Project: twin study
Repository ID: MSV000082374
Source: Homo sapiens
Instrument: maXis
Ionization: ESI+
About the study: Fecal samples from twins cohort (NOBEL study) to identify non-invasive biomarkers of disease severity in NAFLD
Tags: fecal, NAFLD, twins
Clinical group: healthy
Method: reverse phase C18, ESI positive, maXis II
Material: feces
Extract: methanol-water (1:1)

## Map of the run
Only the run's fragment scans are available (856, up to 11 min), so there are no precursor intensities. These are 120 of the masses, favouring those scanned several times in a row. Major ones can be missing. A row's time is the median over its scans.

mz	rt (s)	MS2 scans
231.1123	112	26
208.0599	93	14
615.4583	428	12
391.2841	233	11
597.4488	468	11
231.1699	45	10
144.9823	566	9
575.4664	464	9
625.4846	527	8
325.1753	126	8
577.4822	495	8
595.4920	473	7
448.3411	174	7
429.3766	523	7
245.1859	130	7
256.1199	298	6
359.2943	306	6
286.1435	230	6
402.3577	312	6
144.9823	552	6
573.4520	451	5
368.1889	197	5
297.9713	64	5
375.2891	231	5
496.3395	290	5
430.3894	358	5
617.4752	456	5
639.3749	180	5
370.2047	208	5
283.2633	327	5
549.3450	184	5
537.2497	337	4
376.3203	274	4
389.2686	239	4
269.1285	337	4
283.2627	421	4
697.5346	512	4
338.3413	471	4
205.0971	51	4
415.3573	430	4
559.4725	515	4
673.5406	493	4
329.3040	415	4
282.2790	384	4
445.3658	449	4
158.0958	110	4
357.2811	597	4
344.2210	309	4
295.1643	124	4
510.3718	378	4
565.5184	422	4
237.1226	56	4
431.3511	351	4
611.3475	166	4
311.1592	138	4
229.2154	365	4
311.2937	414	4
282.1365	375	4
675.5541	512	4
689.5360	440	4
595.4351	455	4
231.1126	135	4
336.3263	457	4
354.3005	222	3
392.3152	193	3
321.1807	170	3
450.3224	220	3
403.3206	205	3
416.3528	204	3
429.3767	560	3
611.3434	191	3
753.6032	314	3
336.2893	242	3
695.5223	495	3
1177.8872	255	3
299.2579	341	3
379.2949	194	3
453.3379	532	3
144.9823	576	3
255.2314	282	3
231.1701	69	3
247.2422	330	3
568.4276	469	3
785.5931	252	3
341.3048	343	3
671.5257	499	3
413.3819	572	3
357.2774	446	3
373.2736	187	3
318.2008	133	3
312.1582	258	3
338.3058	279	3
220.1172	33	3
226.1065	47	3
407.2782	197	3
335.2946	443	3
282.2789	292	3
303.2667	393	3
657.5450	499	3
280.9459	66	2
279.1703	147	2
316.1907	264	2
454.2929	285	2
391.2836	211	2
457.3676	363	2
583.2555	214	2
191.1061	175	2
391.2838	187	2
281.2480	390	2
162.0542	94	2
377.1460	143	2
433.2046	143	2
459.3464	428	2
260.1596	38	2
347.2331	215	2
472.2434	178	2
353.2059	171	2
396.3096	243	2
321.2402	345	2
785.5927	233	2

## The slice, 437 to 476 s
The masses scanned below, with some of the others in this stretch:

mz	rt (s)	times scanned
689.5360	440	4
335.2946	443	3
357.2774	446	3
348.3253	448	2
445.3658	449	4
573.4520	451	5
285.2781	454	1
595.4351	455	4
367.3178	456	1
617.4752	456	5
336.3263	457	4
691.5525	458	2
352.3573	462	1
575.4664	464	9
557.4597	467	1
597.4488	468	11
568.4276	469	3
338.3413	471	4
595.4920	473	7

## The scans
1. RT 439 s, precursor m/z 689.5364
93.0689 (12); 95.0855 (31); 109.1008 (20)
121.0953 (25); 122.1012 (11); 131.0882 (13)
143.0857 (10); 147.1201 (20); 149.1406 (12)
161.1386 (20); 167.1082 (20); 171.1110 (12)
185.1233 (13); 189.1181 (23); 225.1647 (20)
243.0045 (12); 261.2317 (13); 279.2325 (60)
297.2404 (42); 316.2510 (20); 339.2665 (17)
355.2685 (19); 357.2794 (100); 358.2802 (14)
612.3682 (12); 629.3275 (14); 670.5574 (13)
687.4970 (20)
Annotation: Low-mass fragments fit 161.1386 C6H17N4O+, 143.0857 C11H11+, 109.1008 C8H13+, 95.0855 C7H11+, 93.0689 C7H9+. No confident formula. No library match.

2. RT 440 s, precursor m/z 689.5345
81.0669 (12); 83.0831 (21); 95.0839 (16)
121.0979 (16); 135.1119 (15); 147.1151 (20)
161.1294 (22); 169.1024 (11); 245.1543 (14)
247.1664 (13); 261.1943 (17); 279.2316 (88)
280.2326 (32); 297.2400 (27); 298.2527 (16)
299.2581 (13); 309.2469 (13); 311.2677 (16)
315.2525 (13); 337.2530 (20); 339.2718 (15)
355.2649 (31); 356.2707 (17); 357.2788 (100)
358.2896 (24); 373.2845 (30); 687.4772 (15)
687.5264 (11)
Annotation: Low-mass fragments fit 135.1119 C5H15N2O2+. No confident formula. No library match.

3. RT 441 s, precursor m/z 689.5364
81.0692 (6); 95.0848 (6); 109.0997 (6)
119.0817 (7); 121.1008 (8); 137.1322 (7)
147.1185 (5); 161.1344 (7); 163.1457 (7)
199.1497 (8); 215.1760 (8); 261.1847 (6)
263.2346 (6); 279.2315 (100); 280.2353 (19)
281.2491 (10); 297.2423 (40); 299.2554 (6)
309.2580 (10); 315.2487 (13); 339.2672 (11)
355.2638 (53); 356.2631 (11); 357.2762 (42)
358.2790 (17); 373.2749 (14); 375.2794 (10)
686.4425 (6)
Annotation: Low-mass fragments fit 137.1322 C10H17+, 121.1008 C9H13+, 95.0848 C7H11+, 81.0692 C6H9+. No confident formula. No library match.

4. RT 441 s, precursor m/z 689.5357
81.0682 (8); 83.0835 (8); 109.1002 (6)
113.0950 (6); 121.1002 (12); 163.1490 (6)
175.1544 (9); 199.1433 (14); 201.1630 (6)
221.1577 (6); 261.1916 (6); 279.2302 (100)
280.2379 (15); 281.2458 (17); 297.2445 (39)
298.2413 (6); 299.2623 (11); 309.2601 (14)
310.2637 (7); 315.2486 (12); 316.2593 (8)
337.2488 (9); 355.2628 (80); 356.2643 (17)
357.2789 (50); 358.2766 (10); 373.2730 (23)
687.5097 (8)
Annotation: Low-mass fragments fit 121.1002 C9H13+, 109.1002 C8H13+. No confident formula. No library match.

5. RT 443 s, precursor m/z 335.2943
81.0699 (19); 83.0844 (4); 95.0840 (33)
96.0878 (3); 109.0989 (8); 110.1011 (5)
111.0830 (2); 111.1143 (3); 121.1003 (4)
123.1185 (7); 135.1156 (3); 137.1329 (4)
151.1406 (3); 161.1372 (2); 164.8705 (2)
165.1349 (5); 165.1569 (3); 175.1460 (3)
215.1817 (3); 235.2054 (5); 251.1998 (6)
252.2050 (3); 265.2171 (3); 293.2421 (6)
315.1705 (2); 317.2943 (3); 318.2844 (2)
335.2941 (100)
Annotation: The ion is C22H39O2+. Estimated probability 0.99.
Assigned peaks:
- 81.0699: C6H9+
- 83.0844: C6H11+
- 95.0840: C7H11+
- 121.1003: C9H13+
- 135.1156: C10H15+
- 175.1460: C13H19+
- 235.2054: C16H27O+
- 251.1998: C16H27O2+
- 335.2941: C22H39O2+ (precursor)

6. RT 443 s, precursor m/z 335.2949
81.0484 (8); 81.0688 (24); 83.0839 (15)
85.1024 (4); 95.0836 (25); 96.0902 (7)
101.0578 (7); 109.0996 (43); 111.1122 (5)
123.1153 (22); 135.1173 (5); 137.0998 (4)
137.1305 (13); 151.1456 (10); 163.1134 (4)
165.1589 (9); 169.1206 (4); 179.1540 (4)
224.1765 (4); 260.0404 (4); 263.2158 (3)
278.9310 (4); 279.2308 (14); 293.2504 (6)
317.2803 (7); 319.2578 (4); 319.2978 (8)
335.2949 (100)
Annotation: The ion is C22H39O2+. A better scan would help confirm this.

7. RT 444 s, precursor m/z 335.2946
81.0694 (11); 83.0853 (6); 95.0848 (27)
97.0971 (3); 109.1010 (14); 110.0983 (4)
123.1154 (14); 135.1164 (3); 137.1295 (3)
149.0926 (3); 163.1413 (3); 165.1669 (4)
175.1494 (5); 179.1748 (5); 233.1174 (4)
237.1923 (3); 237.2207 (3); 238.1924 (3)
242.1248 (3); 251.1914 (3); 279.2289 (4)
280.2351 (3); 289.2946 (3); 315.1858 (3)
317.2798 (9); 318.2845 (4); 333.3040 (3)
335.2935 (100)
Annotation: Tentatively the lipid FA 22:3 (C22H38O2, [M+H]+). Estimated probability 0.56.
Assigned peaks:
- 81.0694: C6H9+
- 83.0853: C6H11+
- 95.0848: C7H11+
- 109.1010: C8H13+
- 123.1154: C9H15+
- 135.1164: C10H15+
- 237.2207: C16H29O+
- 279.2289: C18H31O2+
- 335.2935: C22H39O2+ (precursor)

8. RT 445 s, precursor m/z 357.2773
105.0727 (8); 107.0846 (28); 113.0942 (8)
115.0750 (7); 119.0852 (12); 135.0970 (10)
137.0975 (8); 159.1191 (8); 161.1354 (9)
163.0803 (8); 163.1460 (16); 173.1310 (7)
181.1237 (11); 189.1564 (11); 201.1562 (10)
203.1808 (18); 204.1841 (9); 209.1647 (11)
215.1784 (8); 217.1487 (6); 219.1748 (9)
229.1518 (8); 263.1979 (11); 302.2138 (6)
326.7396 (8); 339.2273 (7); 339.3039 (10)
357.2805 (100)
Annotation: Appears at about the same time as scan 7, and together they fit one molecule, C22H38O2, as [M+H]+ there and [M+Na]+ here. From this scan alone: Low-mass fragments fit 173.1310 C13H17+, 119.0852 C9H11+, 107.0846 C8H11+. No confident formula. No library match.

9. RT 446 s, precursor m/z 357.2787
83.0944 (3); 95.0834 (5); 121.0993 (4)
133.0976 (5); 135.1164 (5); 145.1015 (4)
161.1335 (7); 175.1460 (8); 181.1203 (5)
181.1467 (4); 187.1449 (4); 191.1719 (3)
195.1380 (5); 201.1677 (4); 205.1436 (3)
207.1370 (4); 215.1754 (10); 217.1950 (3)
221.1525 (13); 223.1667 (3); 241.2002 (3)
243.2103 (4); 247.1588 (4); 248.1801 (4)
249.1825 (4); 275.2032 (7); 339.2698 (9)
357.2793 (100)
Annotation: Appears at about the same time as scan 7, and together they fit one molecule, C22H38O2, as [M+H]+ there and [M+Na]+ here. From this scan alone: The ion is C24H37O2+.

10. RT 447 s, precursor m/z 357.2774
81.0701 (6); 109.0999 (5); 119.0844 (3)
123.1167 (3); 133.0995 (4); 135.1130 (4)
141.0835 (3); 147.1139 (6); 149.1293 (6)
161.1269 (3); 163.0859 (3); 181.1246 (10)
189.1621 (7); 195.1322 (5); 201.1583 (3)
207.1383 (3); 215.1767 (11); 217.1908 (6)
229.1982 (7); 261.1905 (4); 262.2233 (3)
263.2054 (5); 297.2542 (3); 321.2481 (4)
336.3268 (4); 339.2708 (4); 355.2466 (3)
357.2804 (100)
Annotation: Comes out with scan 7, and together they fit one molecule, C22H38O2, as [M+H]+ there and [M+Na]+ here. From this scan alone: Losses from the precursor: C2H4O2 to 297.2542. Low-mass fragments fit 123.1167 C9H15+, 119.0844 C9H11+, 109.0999 C8H13+, 81.0701 C6H9+. No confident formula. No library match.

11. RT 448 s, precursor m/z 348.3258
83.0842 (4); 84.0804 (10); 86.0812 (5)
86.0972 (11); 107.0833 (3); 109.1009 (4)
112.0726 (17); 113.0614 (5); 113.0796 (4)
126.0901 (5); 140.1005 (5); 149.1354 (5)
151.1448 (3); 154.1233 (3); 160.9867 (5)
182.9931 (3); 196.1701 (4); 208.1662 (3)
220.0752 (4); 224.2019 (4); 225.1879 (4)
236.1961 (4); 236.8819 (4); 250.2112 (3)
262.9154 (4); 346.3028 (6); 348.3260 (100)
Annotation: Tentative composition C23H42NO+.

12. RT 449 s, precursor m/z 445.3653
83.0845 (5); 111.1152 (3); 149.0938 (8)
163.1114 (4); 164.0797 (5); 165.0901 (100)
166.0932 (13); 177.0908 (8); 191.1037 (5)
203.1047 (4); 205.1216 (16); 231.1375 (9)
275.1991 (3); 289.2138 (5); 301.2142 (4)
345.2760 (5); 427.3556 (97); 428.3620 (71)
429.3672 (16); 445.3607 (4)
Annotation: C29H49O3+; most likely C29H48O3 as [M+H]+. No structure assigned. Estimated probability 0.85. Likely class: Prenol lipids.
Assigned peaks:
- 83.0845: C6H11+
- 163.1114: C11H15O+
- 165.0901: C10H13O2+
- 177.0908: C11H13O2+
- 203.1047: C13H15O2+
- 205.1216: C13H17O2+
- 231.1375: C15H19O2+
- 289.2138: C19H29O2+
- 345.2760: C23H37O2+
- 427.3556: C29H47O2+
- 428.3620: C29H48O2+•
- 445.3607: C29H49O3+ (precursor)
Chance of each structure for C29H48O3 [M+H]+:
- 0.04 Cc1c(C)c2c(c(C)c1O)CC(=O)C(C)(CCCC(C)CCCC(C)CCCC(C)C)O2
- 0.03 Cc1c(C)c2c(c(C)c1O)CCC(C)(CCCC(C)CCCC(C)CCCC(C)C=O)O2 (in silico)
- 0.03 Cc1c(C)c2c(c(C)c1O)CCC(C)(CCCC(C)CCCC(C)CCCC1(C)CO1)O2 (in silico)
- 0.90 other

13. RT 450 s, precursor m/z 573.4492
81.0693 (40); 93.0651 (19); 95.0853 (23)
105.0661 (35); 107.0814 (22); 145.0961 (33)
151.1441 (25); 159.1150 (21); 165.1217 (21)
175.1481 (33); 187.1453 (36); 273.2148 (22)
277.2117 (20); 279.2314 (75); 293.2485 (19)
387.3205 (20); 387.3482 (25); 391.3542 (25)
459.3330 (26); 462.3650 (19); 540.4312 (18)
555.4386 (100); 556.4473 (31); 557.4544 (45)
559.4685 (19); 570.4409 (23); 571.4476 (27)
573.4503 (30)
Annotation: Tentative composition C36H61O5+.

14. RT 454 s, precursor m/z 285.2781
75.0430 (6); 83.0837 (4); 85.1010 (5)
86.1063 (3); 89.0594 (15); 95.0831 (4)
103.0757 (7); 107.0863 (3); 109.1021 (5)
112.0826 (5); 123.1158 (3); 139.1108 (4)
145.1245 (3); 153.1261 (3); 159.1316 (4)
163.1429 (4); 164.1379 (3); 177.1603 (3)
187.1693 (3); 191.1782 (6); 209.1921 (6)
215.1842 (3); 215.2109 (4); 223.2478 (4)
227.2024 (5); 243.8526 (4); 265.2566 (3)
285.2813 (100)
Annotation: Low-mass fragments fit 103.0757 C5H11O2+, 89.0594 C4H9O2+, 85.1010 C6H13+, 75.0430 C3H7O2+. Tentative formulas, best first: C18H37O2+ 0.28. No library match.

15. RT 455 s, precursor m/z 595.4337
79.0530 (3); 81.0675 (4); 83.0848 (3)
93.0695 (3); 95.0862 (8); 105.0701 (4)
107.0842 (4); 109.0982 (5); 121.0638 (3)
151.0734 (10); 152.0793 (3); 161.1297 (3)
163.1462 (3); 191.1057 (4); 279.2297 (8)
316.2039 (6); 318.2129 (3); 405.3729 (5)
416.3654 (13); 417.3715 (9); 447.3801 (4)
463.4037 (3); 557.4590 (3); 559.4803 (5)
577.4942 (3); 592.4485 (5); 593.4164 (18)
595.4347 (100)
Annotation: Low-mass fragments fit 107.0842 C8H11+, 105.0701 C8H9+, 93.0695 C7H9+, 83.0848 C6H11+, 79.0530 C6H7+. No confident formula. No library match.

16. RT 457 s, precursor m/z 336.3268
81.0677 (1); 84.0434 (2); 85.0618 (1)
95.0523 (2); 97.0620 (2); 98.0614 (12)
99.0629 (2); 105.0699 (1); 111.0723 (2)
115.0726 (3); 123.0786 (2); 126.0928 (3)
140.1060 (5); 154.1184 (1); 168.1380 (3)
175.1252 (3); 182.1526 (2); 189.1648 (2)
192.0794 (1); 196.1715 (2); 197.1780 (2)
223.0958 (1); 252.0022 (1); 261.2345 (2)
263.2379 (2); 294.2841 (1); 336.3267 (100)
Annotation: The ion is C22H42NO+. A better scan would help confirm this.

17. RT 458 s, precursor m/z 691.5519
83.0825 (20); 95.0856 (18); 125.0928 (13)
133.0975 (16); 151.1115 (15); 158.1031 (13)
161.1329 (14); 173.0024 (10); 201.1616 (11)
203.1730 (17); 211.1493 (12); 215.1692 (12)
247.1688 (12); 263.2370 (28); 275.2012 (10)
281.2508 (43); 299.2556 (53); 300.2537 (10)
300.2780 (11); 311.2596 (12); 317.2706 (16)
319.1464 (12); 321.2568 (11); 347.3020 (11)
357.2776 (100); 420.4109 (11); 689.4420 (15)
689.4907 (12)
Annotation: Tentative composition C42H75O7+. A better scan would help confirm this.

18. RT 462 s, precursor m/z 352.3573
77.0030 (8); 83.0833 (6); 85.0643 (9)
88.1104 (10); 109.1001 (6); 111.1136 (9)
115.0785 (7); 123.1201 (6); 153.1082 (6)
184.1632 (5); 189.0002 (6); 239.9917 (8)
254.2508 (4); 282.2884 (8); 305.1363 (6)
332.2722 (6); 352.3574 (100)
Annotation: Tentative composition C23H46NO+. A better scan would help confirm this.

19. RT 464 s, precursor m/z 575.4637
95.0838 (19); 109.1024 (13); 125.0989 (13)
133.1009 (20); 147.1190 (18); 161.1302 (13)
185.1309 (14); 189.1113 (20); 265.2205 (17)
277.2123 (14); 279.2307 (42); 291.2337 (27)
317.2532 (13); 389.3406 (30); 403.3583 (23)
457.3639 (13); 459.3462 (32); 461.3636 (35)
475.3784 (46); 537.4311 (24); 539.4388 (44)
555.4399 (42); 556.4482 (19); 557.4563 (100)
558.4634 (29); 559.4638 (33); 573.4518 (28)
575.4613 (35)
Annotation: Tentative composition C36H63O5+. A better scan would help confirm this.

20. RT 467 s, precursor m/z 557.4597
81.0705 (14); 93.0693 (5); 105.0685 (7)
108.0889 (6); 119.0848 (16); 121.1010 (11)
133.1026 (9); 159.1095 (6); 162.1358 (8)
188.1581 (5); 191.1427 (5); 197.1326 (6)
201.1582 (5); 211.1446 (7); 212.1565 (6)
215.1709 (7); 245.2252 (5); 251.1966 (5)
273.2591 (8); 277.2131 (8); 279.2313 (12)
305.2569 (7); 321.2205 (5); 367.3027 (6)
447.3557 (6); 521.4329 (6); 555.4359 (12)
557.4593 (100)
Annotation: The ion at 279.2313 would be the monomer if this is a proton-bound dimer. Low-mass fragments fit 121.1010 C9H13+, 119.0848 C9H11+, 105.0685 C8H9+, 93.0693 C7H9+. No confident formula. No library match.

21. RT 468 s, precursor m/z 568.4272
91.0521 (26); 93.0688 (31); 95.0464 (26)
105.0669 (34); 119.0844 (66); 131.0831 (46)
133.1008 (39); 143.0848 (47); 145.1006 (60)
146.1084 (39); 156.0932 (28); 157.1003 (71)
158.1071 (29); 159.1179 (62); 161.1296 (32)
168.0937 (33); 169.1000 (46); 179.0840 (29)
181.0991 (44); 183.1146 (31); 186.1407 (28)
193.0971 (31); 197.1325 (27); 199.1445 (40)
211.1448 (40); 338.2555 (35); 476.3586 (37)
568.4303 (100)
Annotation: Low-mass fragments fit 169.1000 C13H13+, 157.1003 C12H13+, 145.1006 C11H13+, 143.0848 C11H11+, 133.1008 C10H13+, 119.0844 C9H11+, 93.0688 C7H9+. No confident formula. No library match.

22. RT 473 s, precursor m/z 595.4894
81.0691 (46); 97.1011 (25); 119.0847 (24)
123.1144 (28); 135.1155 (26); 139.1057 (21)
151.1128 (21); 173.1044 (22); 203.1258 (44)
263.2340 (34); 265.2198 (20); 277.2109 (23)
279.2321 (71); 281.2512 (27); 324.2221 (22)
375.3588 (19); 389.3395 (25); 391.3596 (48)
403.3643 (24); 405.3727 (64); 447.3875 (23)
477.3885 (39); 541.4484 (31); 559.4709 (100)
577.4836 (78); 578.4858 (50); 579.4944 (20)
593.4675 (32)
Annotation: Tentative composition C36H67O6+. A better scan would help confirm this. Estimated probability 0.73.
Assigned peaks:
- 81.0691: C6H9+
- 97.1011: C7H13+
- 119.0847: C9H11+
- 135.1155: C10H15+
- 203.1258: C10H19O4+
- 263.2340: C18H31O+
- 279.2321: C18H31O2+
- 375.3588: C26H47O+
- 389.3395: C26H45O2+
- 405.3727: C27H49O2+
- 477.3885: C30H53O4+
- 559.4709: C36H63O4+
- 578.4858: C36H66O5+•

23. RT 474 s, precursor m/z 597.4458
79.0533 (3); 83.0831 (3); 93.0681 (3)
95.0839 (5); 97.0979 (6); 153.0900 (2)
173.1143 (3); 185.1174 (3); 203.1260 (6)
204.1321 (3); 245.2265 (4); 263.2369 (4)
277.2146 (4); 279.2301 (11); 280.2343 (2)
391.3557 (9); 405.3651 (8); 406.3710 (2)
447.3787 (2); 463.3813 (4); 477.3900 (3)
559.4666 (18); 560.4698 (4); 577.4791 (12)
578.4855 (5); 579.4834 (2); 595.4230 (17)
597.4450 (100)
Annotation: Tentative composition C36H62NaO5+. This ion alone may not settle the call.

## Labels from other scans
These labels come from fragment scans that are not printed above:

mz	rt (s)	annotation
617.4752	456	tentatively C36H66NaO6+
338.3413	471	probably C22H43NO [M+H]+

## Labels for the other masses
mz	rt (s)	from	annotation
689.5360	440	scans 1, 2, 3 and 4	unknown
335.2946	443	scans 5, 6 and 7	tentatively FA 22:3, C22H38O2 [M+H]+
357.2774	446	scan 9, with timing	probably C24H37O2+, though it may just be [M+Na]+ of the molecule that gives 335.2946 (tentatively FA 22:3)
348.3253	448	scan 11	tentatively C23H42NO+
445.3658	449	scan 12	probably C29H48O3 [M+H]+
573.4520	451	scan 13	tentatively C36H61O5+
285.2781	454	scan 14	unknown
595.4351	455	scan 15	unknown
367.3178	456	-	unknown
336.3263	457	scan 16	probably C22H42NO+
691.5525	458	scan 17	tentatively C42H75O7+
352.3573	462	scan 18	tentatively C23H46NO+
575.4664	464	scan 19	tentatively C36H63O5+
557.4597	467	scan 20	unknown
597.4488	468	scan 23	tentatively C36H62NaO5+
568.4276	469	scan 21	unknown
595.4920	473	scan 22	tentatively C36H67O6+